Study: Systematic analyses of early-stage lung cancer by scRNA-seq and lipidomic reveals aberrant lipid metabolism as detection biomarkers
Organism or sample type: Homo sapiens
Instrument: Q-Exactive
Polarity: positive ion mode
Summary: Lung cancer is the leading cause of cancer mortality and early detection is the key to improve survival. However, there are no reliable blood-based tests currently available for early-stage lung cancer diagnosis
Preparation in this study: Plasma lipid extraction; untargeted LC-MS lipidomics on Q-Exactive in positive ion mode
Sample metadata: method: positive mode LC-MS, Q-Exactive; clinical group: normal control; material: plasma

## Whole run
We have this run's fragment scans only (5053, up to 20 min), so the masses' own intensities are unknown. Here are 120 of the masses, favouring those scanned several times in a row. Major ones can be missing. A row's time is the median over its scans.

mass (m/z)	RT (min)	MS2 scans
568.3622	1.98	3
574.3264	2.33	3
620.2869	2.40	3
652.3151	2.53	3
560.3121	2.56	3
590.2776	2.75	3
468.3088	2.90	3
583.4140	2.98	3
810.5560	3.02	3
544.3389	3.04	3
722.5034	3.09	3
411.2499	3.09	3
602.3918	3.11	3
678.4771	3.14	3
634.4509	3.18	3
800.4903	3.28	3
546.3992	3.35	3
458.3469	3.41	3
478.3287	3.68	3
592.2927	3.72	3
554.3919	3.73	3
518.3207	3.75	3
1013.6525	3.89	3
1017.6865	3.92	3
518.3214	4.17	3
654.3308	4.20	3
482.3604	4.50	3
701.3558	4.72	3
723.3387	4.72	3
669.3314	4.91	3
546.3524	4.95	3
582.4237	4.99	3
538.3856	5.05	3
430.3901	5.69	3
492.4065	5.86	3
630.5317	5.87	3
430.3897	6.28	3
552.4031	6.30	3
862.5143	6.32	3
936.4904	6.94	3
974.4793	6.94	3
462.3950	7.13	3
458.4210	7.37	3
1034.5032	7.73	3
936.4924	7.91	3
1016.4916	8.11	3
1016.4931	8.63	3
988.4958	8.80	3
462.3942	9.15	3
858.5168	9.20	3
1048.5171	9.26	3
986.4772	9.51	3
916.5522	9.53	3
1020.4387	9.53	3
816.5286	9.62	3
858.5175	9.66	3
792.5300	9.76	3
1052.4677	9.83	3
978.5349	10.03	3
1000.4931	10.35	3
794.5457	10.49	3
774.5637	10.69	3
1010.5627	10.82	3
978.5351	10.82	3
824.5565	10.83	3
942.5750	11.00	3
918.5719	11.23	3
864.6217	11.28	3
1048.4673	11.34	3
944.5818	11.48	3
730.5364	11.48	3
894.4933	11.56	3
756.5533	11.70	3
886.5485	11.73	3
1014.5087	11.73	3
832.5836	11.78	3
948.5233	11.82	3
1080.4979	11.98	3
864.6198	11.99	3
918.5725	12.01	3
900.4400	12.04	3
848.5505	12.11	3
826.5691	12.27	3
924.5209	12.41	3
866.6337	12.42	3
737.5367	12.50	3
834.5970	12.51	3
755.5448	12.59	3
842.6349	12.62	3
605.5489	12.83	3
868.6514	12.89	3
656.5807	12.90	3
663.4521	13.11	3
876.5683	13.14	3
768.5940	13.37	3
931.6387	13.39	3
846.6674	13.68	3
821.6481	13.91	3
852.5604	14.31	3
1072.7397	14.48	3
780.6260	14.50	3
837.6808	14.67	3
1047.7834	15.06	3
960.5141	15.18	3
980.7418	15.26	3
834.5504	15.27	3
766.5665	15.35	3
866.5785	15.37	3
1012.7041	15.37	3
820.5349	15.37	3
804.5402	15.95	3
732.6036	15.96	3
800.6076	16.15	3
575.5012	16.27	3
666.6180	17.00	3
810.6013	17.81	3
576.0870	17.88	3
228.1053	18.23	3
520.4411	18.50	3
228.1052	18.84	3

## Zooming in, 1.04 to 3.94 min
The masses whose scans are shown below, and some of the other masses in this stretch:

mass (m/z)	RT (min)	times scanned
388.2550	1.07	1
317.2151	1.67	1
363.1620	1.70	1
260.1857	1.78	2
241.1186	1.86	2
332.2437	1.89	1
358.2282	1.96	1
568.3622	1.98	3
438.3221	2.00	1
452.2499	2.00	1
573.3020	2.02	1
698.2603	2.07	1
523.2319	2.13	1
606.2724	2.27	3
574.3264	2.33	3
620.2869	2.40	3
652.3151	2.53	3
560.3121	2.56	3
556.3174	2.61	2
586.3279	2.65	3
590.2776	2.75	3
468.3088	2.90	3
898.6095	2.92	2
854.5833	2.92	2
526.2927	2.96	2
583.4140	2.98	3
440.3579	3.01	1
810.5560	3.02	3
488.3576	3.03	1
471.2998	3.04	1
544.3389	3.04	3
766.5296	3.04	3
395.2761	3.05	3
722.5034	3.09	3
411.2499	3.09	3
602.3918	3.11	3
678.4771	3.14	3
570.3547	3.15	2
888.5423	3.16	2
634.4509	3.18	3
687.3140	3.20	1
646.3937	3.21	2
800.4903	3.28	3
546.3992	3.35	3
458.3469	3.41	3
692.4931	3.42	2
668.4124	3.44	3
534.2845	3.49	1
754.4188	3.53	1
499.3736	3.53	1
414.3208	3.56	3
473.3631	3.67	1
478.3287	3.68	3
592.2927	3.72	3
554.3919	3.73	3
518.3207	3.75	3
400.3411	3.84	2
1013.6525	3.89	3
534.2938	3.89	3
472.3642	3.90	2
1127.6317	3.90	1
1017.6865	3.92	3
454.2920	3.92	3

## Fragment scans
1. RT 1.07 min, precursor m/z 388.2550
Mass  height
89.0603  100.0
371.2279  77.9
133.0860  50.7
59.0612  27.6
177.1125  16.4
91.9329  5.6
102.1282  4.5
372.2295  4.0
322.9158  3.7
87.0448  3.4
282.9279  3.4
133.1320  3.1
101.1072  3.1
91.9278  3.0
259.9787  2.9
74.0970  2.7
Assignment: [M+NH4]+ of C16H34O9, probably Octaethylene glycol, OCCOCCOCCOCCOCCOCCOCCOCCO. Confidence 0.90. Likely class: Organooxygen compounds.
Annotated peaks:
371.2279 = C16H35O9+
177.1125 = C8H17O4+ (*CCOCCOCCOCCO)
133.0860 = C6H13O3+ (*CCOCCOCCO)
89.0603 = C4H9O2+ (*CCOCCO)
Possible structures for C16H34O9 [M+NH4]+ (probability):
Octaethylene glycol, OCCOCCOCCOCCOCCOCCOCCOCCO: 90%
something else: 10%

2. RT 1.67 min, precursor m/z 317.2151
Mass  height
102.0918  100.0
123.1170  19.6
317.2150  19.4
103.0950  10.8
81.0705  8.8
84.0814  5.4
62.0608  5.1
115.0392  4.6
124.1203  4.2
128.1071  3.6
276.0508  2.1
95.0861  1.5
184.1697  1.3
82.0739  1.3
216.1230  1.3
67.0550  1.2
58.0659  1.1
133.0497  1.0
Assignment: Best ion formula, uncertain: C16H30NO5+. What was isolated is the M+1 isotope of that ion. Confidence 0.61.

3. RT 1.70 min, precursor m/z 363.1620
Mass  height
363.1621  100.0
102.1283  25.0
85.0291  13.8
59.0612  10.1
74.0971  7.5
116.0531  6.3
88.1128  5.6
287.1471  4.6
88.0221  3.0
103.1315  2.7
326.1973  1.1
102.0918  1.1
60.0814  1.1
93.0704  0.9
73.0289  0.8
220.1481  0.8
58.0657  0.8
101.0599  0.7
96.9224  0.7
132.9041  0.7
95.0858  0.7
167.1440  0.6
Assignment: Fragments with one fitting formula: 102.1283 C6H16N+, 88.1128 C5H14N+, 85.0291 C4H5O2+, 74.0971 C4H12N+, 59.0612 C2H7N2+. Often a marker: 85.0291 (the acylcarnitine marker); isomers are possible.

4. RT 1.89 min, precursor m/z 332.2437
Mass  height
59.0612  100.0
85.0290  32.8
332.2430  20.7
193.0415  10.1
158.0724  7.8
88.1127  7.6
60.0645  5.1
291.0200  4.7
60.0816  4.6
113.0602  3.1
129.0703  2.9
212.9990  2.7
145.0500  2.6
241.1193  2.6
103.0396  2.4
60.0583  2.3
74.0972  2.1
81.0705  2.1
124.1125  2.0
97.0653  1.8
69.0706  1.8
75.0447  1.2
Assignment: Best ion formula, uncertain: C17H34NO5+. Another ion of the same compound would help confirm this. Some main peaks are unassigned, so the spectrum may be mixed.

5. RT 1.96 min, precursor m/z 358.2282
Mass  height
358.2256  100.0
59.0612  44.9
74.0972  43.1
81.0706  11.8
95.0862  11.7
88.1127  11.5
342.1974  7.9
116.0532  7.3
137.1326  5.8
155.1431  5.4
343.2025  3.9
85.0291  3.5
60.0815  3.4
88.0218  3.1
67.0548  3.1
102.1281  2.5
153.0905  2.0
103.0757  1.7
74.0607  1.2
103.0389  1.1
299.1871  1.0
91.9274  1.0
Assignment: Fragments with one fitting formula: 102.1281 C6H16N+, 95.0862 C7H11+, 88.1127 C5H14N+, 85.0291 C4H5O2+, 81.0706 C6H9+, 74.0972 C4H12N+, 67.0548 C5H7+, 60.0815 C3H10N+, 59.0612 C2H7N2+.

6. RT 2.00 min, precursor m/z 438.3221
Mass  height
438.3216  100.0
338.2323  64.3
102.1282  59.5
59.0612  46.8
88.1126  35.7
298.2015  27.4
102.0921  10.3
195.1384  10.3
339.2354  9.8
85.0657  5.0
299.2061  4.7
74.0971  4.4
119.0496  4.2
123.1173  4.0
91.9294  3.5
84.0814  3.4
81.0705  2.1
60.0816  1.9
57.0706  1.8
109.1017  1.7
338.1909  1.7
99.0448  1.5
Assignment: Fragments with one fitting formula: 123.1173 C9H15+, 102.1282 C6H16N+, 88.1126 C5H14N+, 84.0814 C5H10N+, 74.0971 C4H12N+, 59.0612 C2H7N2+.

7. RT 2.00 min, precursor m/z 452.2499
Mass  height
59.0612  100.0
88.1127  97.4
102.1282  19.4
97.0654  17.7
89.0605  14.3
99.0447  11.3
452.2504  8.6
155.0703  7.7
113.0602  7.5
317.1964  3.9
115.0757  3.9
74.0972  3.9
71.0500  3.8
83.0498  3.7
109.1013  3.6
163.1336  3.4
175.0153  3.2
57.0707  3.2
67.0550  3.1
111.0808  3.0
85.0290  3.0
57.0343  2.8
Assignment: Fragments with one fitting formula: 102.1282 C6H16N+, 89.0605 C4H9O2+, 88.1127 C5H14N+, 59.0612 C2H7N2+.

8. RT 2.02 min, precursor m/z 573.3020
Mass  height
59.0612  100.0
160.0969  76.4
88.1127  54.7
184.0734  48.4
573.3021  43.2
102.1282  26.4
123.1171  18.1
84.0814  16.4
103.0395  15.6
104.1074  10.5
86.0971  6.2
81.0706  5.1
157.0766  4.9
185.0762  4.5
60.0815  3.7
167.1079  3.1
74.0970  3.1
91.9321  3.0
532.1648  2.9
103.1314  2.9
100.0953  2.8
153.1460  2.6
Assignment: Fragments with one fitting formula: 123.1171 C9H15+, 104.1074 C5H14NO+, 103.0395 C4H7O3+, 102.1282 C6H16N+, 88.1127 C5H14N+, 86.0971 C5H12N+, 84.0814 C5H10N+, 81.0706 C6H9+, 59.0612 C2H7N2+. Often a marker: 84.0814 (lysine or pipecolate immonium); isomers are possible.

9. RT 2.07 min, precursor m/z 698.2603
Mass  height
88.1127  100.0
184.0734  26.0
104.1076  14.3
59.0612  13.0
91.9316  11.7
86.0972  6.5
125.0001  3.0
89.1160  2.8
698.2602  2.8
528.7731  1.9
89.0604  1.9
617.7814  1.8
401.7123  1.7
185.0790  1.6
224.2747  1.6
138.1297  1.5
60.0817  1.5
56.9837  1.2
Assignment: Candidate ion formulas, none certain: C27H44N3O18+, score 0.17. Fragments with one fitting formula: 104.1076 C5H14NO+, 88.1127 C5H14N+, 86.0972 C5H12N+, 59.0612 C2H7N2+.

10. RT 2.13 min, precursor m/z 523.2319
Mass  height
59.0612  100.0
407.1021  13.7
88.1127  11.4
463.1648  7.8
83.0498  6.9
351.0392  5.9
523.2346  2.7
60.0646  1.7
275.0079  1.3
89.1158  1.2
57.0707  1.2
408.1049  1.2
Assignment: Fragments with one fitting formula: 88.1127 C5H14N+, 59.0612 C2H7N2+.

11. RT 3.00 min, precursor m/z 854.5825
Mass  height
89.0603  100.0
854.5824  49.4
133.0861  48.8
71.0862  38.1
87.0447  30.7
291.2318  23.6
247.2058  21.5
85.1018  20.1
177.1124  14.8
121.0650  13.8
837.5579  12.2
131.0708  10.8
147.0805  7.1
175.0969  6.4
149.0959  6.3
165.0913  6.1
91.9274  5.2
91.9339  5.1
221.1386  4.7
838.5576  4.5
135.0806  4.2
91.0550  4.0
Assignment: Tentatively CCCCCCCCCc1ccc(OCCOCCOCCOCCOCCOCCOCCOCCOCCOCCOCCOCCOCCOCCO)cc1 or a related isomer (C43H80O15, [M+NH4]+). Confidence 0.52.
Annotated peaks:
854.5824 = precursor
838.5576 = C42H80NO15+
837.5579 = C43H81O15+
291.2318 = C19H31O2+
247.2058 = C17H27O+
221.1386 = C10H21O5+
177.1124 = C8H17O4+
175.0969 = C8H15O4+
165.0913 = C10H13O2+
149.0959 = C10H13O+
147.0805 = C10H11O+
135.0806 = C9H11O+
133.0861 = C6H13O3+
131.0708 = C6H11O3+
121.0650 = C8H9O+
91.0550 = C7H7+
89.0603 = C4H9O2+
87.0447 = C4H7O2+
85.1018 = C6H13+
71.0862 = C5H11+
Possible structures for C43H80O15 [M+NH4]+ (probability):
CCCCCCCCCc1ccc(OCCOCCOCCOCCOCCOCCOCCOCCOCCOCCOCCOCCOCCOCCO)cc1: 33%
CCC(C)CCC(CC)c1ccc(OCCOCCOCCOCCOCCOCCOCCOCCOCCOCCOCCOCCOCCOCCO)cc1: 6%
CCCCCCC(C)(C)c1ccc(OCCOCCOCCOCCOCCOCCOCCOCCOCCOCCOCCOCCOCCOCCO)cc1: 4%
something else: 57%

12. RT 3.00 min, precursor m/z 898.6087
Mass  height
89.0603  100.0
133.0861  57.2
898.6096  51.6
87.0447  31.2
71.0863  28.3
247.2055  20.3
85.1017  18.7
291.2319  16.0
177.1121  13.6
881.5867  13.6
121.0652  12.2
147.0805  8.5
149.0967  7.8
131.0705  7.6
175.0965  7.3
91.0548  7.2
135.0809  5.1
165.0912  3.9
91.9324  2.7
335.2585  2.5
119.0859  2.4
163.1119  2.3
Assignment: Tentatively CCCCCCCCCc1ccc(OCCOCCOCCOCCOCCOCCOCCOCCOCCOCCOCCOCCOCCOCCOCCO)cc1 or a related isomer (C45H84O16, [M+NH4]+). Confidence 0.52.
Annotated peaks:
898.6096 = precursor
881.5867 = C45H85O16+
291.2319 = C19H31O2+
247.2055 = C17H27O+
177.1121 = C8H17O4+
175.0965 = C8H15O4+
149.0967 = C10H13O+
147.0805 = C10H11O+
135.0809 = C9H11O+
133.0861 = C6H13O3+
131.0705 = C6H11O3+
121.0652 = C8H9O+
91.0548 = C7H7+
89.0603 = C4H9O2+
87.0447 = C4H7O2+
85.1017 = C6H13+
71.0863 = C5H11+
Possible structures for C45H84O16 [M+NH4]+ (probability):
CCCCCCCCCc1ccc(OCCOCCOCCOCCOCCOCCOCCOCCOCCOCCOCCOCCOCCOCCOCCO)cc1: 39%
CCC(C)CCC(CC)c1ccc(OCCOCCOCCOCCOCCOCCOCCOCCOCCOCCOCCOCCOCCOCCOCCO)cc1: 4%
something else: 57%

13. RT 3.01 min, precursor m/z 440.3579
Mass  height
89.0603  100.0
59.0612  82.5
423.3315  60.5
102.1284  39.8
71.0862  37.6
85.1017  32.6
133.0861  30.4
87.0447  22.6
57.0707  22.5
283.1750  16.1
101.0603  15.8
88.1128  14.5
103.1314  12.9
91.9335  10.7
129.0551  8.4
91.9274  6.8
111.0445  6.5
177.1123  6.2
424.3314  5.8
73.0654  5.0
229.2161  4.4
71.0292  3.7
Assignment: Ion formula C22H50NO7+; adduct and structure open. Confidence 0.99. Likely class: Organooxygen compounds.
Annotated peaks:
424.3314 = C21H46NO7+
423.3315 = C22H47O7+
283.1750 = C12H27O7+
229.2161 = C14H29O2+
177.1123 = C8H17O4+
133.0861 = C6H13O3+
129.0551 = C6H9O3+
111.0445 = C6H7O2+
101.0603 = C5H9O2+
89.0603 = C4H9O2+
87.0447 = C4H7O2+
85.1017 = C6H13+
73.0654 = C4H9O+
71.0862 = C5H11+
57.0707 = C4H9+

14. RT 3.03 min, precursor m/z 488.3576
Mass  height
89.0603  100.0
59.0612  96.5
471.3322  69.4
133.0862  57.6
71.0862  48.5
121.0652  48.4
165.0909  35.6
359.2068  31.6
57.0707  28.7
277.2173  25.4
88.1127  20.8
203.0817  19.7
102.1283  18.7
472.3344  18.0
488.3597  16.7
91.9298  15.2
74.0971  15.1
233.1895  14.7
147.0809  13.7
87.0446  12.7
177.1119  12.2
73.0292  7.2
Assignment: Ion formula C26H50NO7+; adduct and structure open. Confidence 1.00. Likely class: Benzene and substituted derivatives.
Annotated peaks:
488.3597 = precursor
471.3322 = C26H47O7+
359.2068 = C18H31O7+
233.1895 = C16H25O+
165.0909 = C10H13O2+
147.0809 = C10H11O+
121.0652 = C8H9O+
87.0446 = C4H7O2+
73.0292 = C3H5O2+
71.0862 = C5H11+
57.0707 = C4H9+

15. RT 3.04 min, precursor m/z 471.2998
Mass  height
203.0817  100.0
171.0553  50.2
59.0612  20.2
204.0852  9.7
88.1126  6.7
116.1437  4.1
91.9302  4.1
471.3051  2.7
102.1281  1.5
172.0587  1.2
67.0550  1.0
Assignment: Fragments with one fitting formula: 88.1126 C5H14N+, 59.0612 C2H7N2+.

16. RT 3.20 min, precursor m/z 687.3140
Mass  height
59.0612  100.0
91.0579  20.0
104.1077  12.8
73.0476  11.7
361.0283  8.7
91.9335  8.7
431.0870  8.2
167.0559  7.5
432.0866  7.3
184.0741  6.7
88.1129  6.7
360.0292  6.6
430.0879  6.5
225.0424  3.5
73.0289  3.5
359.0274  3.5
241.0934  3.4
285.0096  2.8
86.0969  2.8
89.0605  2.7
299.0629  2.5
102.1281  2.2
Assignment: Fragments with one fitting formula: 104.1077 C5H14NO+, 88.1129 C5H14N+, 59.0612 C2H7N2+.

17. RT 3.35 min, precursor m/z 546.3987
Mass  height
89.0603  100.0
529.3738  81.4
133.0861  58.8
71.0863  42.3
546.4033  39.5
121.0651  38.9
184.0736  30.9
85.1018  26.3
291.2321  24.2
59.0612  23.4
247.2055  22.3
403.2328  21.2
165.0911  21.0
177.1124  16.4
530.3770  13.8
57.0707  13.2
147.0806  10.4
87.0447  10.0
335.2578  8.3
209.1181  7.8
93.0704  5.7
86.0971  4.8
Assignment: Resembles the [M+NH4]+ spectrum of Nonoxynol-9 (CCCCCCCCCc1ccc(OCCOCCOCCOCCOCCOCCOCCOCCOCCO)cc1, m/z 634.4525); the precursor differs by -C4H8O2. Formula C29H52O8, [M+NH4]+. Treat the relationship as a lead only.
Annotated peaks:
546.4033 = precursor
529.3738 = C29H53O8+
403.2328 = C20H35O8+
291.2321 = C19H31O2+
247.2055 = C17H27O+
209.1181 = C12H17O3+
165.0911 = C10H13O2+
147.0806 = C10H11O+
121.0651 = C8H9O+
93.0704 = C7H9+
87.0447 = C4H7O2+
85.1018 = C6H13+
71.0863 = C5H11+
57.0707 = C4H9+

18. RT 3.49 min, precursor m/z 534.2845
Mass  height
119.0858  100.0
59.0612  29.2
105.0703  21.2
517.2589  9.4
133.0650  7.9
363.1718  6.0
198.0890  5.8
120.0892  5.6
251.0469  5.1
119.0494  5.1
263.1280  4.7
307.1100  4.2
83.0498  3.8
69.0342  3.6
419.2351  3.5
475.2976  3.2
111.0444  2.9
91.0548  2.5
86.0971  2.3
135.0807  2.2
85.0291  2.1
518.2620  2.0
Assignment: Likely formula C32H36O6 ([M+NH4]+, ion C32H40NO6+). Confidence 0.78.
Annotated peaks:
517.2589 = C32H37O6+
263.1280 = C15H19O4+
133.0650 = C9H9O+
119.0858 = C9H11+
119.0494 = C8H7O+
105.0703 = C8H9+

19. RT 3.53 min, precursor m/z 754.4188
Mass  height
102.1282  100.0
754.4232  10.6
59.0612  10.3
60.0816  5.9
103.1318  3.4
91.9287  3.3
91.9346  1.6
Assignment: Fragments with one fitting formula: 102.1282 C6H16N+, 60.0816 C3H10N+, 59.0612 C2H7N2+.

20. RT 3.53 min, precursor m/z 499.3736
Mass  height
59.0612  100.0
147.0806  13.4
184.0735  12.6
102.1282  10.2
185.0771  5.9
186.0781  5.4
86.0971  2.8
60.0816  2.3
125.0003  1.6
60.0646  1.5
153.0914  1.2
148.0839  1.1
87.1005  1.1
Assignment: Ion formula C27H51N2O6+; adduct and structure open. Another ion of the same compound would help confirm this. Confidence 0.93.
Annotated peaks:
186.0781 = C8H12NO4+
147.0806 = C10H11O+
102.1282 = C6H16N+
59.0612 = C2H7N2+

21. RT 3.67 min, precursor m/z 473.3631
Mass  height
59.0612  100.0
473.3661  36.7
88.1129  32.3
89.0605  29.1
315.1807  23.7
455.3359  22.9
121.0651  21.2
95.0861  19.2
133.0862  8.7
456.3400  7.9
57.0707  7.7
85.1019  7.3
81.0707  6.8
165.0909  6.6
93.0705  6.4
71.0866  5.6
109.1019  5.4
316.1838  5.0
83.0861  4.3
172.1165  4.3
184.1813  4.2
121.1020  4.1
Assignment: Fragments with one fitting formula: 109.1019 C8H13+, 95.0861 C7H11+, 93.0705 C7H9+, 89.0605 C4H9O2+, 88.1129 C5H14N+, 85.1019 C6H13+, 81.0707 C6H9+, 71.0866 C5H11+, 59.0612 C2H7N2+, 57.0707 C4H9+. Often a marker: 89.0605 (polyethylene glycol unit); isomers are possible.

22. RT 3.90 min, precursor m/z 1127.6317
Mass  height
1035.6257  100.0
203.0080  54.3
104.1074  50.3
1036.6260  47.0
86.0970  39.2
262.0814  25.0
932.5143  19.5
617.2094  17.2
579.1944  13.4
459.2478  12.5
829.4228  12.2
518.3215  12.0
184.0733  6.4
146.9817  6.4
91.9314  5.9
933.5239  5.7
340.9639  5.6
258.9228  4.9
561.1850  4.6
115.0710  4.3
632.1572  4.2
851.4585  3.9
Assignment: Fragments with one fitting formula: 104.1074 C5H14NO+, 86.0970 C5H12N+. Often a marker: 104.1074 (choline); isomers are possible.

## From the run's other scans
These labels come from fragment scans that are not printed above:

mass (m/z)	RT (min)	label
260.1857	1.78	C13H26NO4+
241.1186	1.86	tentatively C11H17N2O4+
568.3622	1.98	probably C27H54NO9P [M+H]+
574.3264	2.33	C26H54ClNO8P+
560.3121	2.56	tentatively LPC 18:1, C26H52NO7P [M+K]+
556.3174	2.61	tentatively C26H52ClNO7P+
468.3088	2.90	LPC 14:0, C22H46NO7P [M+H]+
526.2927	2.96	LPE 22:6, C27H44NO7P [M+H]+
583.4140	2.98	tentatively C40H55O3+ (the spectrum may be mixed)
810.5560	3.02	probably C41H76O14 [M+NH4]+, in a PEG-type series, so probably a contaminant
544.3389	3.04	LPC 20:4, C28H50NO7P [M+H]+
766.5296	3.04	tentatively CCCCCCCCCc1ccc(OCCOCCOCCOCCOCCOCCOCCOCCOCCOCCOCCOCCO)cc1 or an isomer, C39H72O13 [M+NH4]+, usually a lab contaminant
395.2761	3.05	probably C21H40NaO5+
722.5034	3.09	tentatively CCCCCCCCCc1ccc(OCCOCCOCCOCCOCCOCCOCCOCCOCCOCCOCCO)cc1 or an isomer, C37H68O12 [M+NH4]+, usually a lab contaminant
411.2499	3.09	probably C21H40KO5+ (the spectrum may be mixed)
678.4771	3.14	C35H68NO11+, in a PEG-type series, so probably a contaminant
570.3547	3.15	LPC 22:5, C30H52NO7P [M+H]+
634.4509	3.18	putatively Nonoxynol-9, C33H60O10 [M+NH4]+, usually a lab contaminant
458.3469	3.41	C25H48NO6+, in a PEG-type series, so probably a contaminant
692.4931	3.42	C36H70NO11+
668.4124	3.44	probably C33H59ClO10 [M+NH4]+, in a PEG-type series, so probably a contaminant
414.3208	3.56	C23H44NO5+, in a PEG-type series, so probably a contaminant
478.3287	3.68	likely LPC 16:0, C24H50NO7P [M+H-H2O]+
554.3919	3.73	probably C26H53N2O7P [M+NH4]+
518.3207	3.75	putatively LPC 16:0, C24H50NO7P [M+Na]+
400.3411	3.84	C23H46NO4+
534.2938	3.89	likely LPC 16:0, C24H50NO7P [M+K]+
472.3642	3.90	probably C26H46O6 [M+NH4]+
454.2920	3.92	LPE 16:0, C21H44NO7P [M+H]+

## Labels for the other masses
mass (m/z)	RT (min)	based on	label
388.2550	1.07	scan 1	likely Octaethylene glycol, C16H34O9 [M+NH4]+, usually a lab contaminant
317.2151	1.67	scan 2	perhaps an isotope peak of C16H30NO5+
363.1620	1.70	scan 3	unassigned
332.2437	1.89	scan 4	tentatively C17H34NO5+ (the spectrum may be mixed)
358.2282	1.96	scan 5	unassigned
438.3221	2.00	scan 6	unassigned
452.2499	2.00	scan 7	unassigned
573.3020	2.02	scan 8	unassigned
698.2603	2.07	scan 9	unassigned
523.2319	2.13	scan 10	unassigned
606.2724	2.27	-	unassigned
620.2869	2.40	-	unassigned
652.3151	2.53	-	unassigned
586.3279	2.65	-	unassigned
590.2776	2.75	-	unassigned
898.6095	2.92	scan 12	tentatively CCCCCCCCCc1ccc(OCCOCCOCCOCCOCCOCCOCCOCCOCCOCCOCCOCCOCCOCCOCCO)cc1 or an isomer, C45H84O16 [M+NH4]+, usually a lab contaminant
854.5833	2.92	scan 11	tentatively CCCCCCCCCc1ccc(OCCOCCOCCOCCOCCOCCOCCOCCOCCOCCOCCOCCOCCOCCO)cc1 or an isomer, C43H80O15 [M+NH4]+, usually a lab contaminant
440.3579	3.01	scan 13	C22H50NO7+
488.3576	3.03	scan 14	C26H50NO7+
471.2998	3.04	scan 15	unassigned
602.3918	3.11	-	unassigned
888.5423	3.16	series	likely an ethoxylated polymer, one of a series with steps of C2H4O
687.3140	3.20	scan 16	unassigned
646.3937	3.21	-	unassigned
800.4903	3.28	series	likely an ethoxylated polymer, one of a series with steps of C2H4O
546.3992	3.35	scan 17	probably C29H52O8 [M+NH4]+, in a PEG-type series, so probably a contaminant
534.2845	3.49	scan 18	probably C32H36O6 [M+NH4]+
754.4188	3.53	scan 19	unassigned
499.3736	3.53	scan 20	probably C27H51N2O6+
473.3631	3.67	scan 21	unassigned
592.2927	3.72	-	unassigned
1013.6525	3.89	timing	probably [2M+Na]+ of the molecule that gives 534.2938 (likely LPC 16:0)
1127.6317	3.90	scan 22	unassigned
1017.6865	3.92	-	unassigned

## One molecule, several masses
- At 3.89 min, 2 masses probably come from one molecule, likely LPC 16:0 (C24H50NO7P): 534.2938 [M+K]+ and 1013.6525 [2M+Na]+.